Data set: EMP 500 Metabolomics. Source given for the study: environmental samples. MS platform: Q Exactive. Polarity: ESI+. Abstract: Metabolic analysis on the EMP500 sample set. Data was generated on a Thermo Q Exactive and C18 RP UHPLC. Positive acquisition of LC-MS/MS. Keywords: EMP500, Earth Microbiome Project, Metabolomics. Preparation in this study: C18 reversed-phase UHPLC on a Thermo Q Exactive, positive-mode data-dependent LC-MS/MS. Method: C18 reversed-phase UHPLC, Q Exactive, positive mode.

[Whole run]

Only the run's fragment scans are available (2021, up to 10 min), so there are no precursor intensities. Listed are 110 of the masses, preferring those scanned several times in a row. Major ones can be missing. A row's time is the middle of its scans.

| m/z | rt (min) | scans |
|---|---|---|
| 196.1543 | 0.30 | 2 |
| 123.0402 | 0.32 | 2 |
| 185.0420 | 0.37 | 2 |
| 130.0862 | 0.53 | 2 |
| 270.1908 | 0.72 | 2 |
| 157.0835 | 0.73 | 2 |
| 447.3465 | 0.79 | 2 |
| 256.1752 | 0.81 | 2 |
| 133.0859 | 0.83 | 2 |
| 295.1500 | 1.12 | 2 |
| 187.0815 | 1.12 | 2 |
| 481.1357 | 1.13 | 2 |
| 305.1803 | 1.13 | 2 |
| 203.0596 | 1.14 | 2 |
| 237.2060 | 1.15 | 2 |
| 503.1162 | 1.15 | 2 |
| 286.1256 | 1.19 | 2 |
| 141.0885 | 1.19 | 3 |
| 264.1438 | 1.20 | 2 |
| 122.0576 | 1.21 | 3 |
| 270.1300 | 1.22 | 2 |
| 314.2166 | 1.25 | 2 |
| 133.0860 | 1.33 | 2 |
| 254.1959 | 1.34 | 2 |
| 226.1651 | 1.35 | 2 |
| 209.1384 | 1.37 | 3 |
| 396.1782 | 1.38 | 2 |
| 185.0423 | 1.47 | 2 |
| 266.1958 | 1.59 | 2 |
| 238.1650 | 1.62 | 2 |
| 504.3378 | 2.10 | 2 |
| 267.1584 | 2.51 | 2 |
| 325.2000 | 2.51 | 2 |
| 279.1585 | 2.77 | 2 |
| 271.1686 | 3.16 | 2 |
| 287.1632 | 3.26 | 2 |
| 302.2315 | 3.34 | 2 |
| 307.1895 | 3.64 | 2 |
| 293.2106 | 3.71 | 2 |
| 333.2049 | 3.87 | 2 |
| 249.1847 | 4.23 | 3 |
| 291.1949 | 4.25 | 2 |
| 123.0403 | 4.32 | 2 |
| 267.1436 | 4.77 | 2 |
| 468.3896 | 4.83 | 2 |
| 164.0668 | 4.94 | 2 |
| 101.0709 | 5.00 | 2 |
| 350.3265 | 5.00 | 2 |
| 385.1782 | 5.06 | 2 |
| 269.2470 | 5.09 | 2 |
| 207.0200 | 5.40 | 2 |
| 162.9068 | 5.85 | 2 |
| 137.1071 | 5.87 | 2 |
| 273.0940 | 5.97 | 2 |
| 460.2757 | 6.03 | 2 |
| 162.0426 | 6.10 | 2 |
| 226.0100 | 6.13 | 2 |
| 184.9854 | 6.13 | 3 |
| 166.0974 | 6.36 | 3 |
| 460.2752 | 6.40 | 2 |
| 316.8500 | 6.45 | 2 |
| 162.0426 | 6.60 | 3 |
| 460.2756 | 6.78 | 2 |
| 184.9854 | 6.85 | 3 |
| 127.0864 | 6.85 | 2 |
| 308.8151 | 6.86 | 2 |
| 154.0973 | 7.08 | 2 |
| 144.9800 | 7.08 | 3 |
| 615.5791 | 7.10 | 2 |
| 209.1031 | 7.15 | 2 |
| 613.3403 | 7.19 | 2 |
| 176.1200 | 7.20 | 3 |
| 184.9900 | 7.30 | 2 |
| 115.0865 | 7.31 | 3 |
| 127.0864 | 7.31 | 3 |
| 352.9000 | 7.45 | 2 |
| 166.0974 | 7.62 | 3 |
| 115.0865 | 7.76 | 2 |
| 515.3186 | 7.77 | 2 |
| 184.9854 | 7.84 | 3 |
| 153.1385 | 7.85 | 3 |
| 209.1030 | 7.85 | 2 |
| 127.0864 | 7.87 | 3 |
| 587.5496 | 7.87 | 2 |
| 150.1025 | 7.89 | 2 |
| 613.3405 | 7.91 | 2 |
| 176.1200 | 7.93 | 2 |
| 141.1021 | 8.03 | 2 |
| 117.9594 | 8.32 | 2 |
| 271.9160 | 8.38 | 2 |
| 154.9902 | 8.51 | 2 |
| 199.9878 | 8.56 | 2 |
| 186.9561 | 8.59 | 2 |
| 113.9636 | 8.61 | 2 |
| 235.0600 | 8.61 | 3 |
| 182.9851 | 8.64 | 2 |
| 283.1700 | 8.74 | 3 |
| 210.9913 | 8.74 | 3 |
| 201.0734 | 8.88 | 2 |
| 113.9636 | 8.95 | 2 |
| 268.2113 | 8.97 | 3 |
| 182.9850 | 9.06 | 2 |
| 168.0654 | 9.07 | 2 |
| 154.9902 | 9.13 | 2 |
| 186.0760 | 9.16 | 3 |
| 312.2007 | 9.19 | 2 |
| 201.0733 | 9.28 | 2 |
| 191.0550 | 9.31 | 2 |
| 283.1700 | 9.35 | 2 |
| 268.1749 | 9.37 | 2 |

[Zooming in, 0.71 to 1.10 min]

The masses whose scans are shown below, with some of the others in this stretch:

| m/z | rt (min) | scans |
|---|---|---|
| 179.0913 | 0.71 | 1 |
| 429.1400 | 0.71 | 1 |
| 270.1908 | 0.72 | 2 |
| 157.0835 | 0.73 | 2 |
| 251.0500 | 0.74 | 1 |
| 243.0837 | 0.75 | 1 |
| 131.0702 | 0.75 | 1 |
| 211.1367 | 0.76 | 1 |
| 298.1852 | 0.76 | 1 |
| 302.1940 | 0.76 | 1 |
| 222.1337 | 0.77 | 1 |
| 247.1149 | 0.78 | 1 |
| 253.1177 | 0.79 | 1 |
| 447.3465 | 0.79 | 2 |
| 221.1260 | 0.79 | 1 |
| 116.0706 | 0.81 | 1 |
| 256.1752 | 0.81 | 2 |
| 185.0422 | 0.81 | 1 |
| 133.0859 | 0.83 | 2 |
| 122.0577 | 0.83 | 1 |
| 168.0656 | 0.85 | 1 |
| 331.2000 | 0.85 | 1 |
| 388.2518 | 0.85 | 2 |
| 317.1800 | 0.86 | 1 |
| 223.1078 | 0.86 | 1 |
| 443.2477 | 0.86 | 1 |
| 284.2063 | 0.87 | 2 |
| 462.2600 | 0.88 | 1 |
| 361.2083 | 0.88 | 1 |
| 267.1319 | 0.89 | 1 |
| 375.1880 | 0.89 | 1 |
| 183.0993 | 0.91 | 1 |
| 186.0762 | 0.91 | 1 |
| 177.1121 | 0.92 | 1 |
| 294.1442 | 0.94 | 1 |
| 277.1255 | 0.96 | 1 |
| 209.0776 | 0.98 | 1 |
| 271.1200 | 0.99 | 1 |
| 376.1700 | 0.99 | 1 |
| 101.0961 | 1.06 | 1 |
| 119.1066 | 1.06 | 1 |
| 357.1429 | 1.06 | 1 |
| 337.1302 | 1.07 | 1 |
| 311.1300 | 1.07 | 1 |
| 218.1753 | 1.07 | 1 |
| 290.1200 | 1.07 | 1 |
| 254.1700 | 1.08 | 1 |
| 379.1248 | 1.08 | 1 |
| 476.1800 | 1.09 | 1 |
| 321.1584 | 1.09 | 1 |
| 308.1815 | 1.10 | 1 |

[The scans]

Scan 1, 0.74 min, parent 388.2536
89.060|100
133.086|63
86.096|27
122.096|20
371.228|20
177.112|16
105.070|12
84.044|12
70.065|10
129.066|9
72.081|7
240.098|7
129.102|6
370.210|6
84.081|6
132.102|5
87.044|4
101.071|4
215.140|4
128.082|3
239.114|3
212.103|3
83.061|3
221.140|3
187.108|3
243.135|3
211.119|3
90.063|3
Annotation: Fragments: 371.228 C16H35O9+, 177.112 C8H17O4+, 89.060 C4H9O2+. The ion is C16H38NO9+. Likely class: Organooxygen compounds.

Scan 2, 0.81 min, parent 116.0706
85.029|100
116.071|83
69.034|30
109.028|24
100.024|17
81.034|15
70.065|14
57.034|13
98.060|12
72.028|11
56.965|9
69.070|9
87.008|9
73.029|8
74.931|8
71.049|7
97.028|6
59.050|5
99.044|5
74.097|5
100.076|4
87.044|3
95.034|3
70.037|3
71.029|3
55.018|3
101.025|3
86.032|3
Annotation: Mass differences fit H2O to 98.060, CH5N to 85.029, H2O + NH3 to 81.034, CH2O2 to 70.065. Peaks explained: 98.060 C5H8NO+, 85.029 C4H5O2+, 81.034 C5H5O+, 70.065 C4H8N+, 69.034 C4H5O+, 57.034 C3H5O+. Likely formula C5H9NO2 ([M+H]+, ion C5H10NO2+).

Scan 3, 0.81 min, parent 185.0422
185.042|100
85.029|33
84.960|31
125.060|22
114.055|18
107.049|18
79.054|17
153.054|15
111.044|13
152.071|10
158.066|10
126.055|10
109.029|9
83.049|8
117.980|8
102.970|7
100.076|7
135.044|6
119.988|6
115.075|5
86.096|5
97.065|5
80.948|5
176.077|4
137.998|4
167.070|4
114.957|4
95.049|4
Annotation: Small ions: 85.029 C4H5O2+, 83.049 C5H7O+.

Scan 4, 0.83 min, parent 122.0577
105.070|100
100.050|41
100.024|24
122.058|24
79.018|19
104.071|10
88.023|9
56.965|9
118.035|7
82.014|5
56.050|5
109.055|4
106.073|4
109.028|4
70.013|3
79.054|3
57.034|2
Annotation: Unassigned.

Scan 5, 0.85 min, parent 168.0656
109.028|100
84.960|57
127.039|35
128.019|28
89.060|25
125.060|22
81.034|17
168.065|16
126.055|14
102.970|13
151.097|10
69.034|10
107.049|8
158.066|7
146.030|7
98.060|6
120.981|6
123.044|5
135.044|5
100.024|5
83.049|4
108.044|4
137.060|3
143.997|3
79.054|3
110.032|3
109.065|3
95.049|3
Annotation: Fragments: 127.039 C6H7O3+, 125.060 C7H9O2+, 109.028 C6H5O2+. The ion is C8H10NO3+.

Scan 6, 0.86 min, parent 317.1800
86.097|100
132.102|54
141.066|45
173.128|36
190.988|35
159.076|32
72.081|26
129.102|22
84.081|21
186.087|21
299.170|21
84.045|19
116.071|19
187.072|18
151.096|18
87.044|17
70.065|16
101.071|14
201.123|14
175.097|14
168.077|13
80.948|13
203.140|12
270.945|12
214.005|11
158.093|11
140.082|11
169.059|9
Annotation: Fragment formulas: 132.102 C6H14NO2+, 86.097 C5H12N+. Likely formula C13H24N4O5 ([M+H]+, ion C13H25N4O5+).
Ranked candidates for C13H24N4O5 [M+H]+: Gln-Gly-Leu, CC(C)CC(NC(=O)CNC(=O)C(N)CCC(N)=O)C(=O)O, p=0.05 | Gln-Gly-Ile, CCC(C)C(NC(=O)CNC(=O)C(N)CCC(N)=O)C(=O)O, p=0.05 | not listed, p=0.90

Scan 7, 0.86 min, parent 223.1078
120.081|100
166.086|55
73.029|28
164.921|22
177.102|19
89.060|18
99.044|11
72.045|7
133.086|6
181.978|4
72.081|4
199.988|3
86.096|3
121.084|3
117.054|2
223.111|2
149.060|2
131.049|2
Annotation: Losses: CH2O2 (formic acid (or H2O + CO)) to 177.102. Diagnostic: 120.081 phenylalanine immonium. Level 3: C11H14N2O3 | [M+H]+ | Glycyl-L-phenylalanine or isomer | NCC(=O)NC(Cc1ccccc1)C(=O)O

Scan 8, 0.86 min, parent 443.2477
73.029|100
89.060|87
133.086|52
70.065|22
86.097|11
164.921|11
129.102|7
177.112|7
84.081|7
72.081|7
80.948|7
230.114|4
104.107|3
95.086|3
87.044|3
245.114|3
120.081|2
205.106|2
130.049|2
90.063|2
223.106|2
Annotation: Small ions: 129.102 C6H13N2O+, 89.060 C4H9O2+, 86.097 C5H12N+, 73.029 C3H5O2+, 70.065 C4H8N+.

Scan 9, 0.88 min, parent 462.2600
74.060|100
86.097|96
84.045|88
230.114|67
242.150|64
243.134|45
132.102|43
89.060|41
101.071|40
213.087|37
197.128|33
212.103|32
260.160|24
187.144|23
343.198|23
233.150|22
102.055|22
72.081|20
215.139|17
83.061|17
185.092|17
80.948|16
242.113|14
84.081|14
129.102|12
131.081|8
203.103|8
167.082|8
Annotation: Formula candidates: C24H36N3O6+ 0.55. The first would be C24H35N3O6 as [M+H]+. Assuming C24H36N3O6+: assigned product ions: 230.114 C9H16N3O4+, 86.097 C5H12N+, 84.045 C4H6NO+, 74.060 C3H8NO+.

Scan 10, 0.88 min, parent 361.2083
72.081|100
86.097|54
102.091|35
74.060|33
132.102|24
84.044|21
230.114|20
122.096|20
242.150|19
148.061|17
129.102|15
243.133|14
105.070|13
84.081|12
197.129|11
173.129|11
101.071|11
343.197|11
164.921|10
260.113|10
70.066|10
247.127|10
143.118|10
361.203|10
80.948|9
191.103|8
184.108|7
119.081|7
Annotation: Peaks explained: 86.097 C5H12N+, 72.081 C4H10N+. Likely formula C15H28N4O6 ([M+H]+, ion C15H29N4O6+).

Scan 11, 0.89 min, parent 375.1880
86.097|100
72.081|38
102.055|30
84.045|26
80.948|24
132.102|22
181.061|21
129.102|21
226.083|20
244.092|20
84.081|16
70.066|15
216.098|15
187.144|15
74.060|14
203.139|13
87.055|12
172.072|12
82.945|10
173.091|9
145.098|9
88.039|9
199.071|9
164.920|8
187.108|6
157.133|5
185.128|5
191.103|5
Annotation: Likely formula C15H26N4O7 ([M+H]+, ion C15H27N4O7+).

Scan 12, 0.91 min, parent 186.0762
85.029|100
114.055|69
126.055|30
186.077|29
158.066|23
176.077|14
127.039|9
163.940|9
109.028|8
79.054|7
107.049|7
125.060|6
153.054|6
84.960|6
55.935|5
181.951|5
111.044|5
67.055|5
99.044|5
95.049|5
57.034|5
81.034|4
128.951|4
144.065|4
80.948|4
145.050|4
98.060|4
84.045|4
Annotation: Peaks explained: 114.055 C5H8NO2+, 85.029 C4H5O2+. The ion is C8H12NO4+.

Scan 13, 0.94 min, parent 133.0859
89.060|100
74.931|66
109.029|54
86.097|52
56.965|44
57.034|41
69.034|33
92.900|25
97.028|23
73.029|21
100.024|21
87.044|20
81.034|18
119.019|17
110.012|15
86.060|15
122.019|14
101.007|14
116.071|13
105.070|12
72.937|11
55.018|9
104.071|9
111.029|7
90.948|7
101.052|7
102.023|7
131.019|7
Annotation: Mass differences fit C2H6O to 87.044. Small ions: 89.060 C4H9O2+, 87.044 C4H7O2+, 86.060 C4H8NO+, 73.029 C3H5O2+, 57.034 C3H5O+.

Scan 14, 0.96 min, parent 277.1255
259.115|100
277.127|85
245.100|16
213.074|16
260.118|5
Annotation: The ion is C10H22NaO7+. Another ion of the same compound would help confirm this.

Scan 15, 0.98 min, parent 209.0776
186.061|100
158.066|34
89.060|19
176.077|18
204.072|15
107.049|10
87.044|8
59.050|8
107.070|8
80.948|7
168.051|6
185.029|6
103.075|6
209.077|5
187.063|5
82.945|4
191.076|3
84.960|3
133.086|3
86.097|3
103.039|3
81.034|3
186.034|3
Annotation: Tentative composition C9H14NaO4+. This scan alone may not settle the call. Some main peaks are unassigned, so the spectrum may be mixed.

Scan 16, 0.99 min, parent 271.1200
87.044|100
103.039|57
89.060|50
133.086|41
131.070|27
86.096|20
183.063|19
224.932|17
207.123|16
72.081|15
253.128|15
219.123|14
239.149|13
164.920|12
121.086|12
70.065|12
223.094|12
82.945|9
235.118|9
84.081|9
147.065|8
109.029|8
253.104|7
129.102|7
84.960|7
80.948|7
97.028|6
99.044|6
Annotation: Small ions: 121.086 C5H13O3+, 89.060 C4H9O2+, 87.044 C4H7O2+, 86.096 C5H12N+, 72.081 C4H10N+.

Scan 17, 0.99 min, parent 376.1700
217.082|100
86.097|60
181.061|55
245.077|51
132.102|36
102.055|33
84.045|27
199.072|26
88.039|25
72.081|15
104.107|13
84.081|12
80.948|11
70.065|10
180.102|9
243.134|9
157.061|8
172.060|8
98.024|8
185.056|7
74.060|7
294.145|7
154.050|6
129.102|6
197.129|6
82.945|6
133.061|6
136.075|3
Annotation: Assigned ions: 217.082 C8H13N2O5+, 181.061 C8H9N2O3+, 86.097 C5H12N+. Likely formula C15H25N3O8 ([M+H]+, ion C15H26N3O8+).
Ranked candidates for C15H25N3O8 [M+H]+: Asp-Glu-Leu, CC(C)CC(NC(=O)C(CCC(=O)O)NC(=O)C(N)CC(=O)O)C(=O)O, p=0.10 | Asp-Glu-Ile, CCC(C)C(NC(=O)C(CCC(=O)O)NC(=O)C(N)CC(=O)O)C(=O)O, p=0.07 | Glu-Asp-Ile, CCC(C)C(NC(=O)C(CC(=O)O)NC(=O)C(N)CCC(=O)O)C(=O)O, p=0.04 | not listed, p=0.79

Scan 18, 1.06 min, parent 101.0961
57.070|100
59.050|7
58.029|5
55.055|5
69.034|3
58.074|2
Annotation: Peaks explained: 59.050 C3H7O+, 57.070 C4H9+. Likely formula C6H12O ([M+H]+, ion C6H13O+).
Ranked candidates: n-Butyl vinyl ether, C=COCCCC as [M+H]+, p=0.09 | 2-Butoxyethanol, CCCCOCCO as [M+H-H2O]+, p=0.04 | 1-ethenoxy-2-methylpropane, C=COCC(C)C as [M+H]+, p=0.04 | 3-methylpentanal, CCC(C)CC=O as [M+H]+, p=0.03 | 3,3-Dimethylbutyraldehyde, CC(C)(C)CC=O as [M+H]+, p=0.03 | not listed, p=0.77

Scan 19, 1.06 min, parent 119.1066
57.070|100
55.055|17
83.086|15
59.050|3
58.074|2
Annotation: Peaks explained: 83.086 C6H11+, 57.070 C4H9+, 55.055 C4H7+. Likely formula C6H14O2 ([M+H]+, ion C6H15O2+). Likely class: Organooxygen compounds.
Ranked candidates for C6H14O2 [M+H]+: 3,3-dimethylbutane-1,2-diol, CC(C)(C)C(O)CO, p=0.12 | 2-Methyl-2,4-pentanediol, CC(O)CC(C)(C)O, p=0.09 | not listed, p=0.79

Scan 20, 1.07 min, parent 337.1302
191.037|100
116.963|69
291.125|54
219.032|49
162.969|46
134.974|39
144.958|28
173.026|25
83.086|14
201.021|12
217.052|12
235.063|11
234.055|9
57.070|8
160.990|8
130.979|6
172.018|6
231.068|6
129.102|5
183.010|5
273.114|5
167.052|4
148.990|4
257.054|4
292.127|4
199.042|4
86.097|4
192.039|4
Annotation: Reads as iron adduct ion (FeC13H29O6+).

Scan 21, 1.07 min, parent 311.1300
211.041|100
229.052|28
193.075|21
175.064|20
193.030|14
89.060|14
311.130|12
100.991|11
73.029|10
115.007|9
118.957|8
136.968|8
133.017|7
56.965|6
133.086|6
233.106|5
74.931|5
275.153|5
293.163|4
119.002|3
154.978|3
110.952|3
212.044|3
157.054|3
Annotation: Reads as calcium adduct ion (CaC12H28O4Cl+).

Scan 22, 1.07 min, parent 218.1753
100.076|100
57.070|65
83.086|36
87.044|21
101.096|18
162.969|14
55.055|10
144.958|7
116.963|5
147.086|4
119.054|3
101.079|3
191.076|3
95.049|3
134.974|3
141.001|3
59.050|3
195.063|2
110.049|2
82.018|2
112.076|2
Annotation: Fragment formulas: 100.076 C5H10NO+, 57.070 C4H9+. Likely formula C11H23NO3 ([M+H]+, ion C11H24NO3+).

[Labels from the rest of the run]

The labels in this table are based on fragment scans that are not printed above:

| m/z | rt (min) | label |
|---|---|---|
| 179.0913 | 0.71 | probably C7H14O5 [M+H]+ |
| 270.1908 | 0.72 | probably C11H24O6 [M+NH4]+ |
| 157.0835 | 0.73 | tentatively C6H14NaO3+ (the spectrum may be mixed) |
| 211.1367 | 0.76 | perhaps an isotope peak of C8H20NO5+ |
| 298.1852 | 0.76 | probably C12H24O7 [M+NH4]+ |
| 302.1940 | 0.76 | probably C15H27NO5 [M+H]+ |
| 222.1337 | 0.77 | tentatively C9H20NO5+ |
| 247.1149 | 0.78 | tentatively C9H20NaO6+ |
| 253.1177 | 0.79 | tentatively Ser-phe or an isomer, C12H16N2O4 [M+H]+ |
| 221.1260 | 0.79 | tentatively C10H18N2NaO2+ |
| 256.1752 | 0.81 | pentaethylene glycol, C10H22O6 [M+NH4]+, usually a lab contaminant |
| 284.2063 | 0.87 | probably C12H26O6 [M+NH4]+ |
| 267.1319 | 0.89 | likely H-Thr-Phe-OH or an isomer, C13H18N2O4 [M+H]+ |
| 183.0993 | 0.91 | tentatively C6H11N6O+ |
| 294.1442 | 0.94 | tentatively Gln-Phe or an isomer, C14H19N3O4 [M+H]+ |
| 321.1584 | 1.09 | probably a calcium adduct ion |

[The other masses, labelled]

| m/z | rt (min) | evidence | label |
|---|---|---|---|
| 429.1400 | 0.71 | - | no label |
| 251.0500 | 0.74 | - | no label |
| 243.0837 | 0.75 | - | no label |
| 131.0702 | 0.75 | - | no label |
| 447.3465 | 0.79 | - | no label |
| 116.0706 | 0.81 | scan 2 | probably C5H9NO2 [M+H]+ |
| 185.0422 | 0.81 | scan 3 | no label |
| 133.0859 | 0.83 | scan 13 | no label |
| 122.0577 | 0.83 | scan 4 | no label |
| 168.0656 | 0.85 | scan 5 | C8H10NO3+ |
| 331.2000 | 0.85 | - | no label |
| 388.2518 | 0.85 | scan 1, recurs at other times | C16H38NO9+ (perhaps background, or a peak's tail) |
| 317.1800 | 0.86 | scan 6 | probably C13H24N4O5 [M+H]+ |
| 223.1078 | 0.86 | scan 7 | tentatively Glycyl-L-phenylalanine or an isomer, C11H14N2O3 [M+H]+ |
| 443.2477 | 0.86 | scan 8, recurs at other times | no label (perhaps background, or a peak's tail) |
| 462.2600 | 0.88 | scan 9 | no label |
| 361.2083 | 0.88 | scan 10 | probably C15H28N4O6 [M+H]+ |
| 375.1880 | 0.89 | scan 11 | probably C15H26N4O7 [M+H]+ |
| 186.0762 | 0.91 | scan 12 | C8H12NO4+ |
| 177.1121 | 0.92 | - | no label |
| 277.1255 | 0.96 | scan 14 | probably C10H22NaO7+ |
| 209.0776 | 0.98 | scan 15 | tentatively C9H14NaO4+ (the spectrum may be mixed) |
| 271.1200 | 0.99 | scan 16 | no label |
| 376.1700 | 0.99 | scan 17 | probably C15H25N3O8 [M+H]+ |
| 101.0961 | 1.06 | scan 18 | probably C6H12O [M+H]+ |
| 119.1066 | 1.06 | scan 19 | probably C6H14O2 [M+H]+ |
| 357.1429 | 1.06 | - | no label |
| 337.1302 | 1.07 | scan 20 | probably an iron adduct ion |
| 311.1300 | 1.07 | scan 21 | probably a calcium adduct ion |
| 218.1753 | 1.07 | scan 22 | probably C11H23NO3 [M+H]+ |
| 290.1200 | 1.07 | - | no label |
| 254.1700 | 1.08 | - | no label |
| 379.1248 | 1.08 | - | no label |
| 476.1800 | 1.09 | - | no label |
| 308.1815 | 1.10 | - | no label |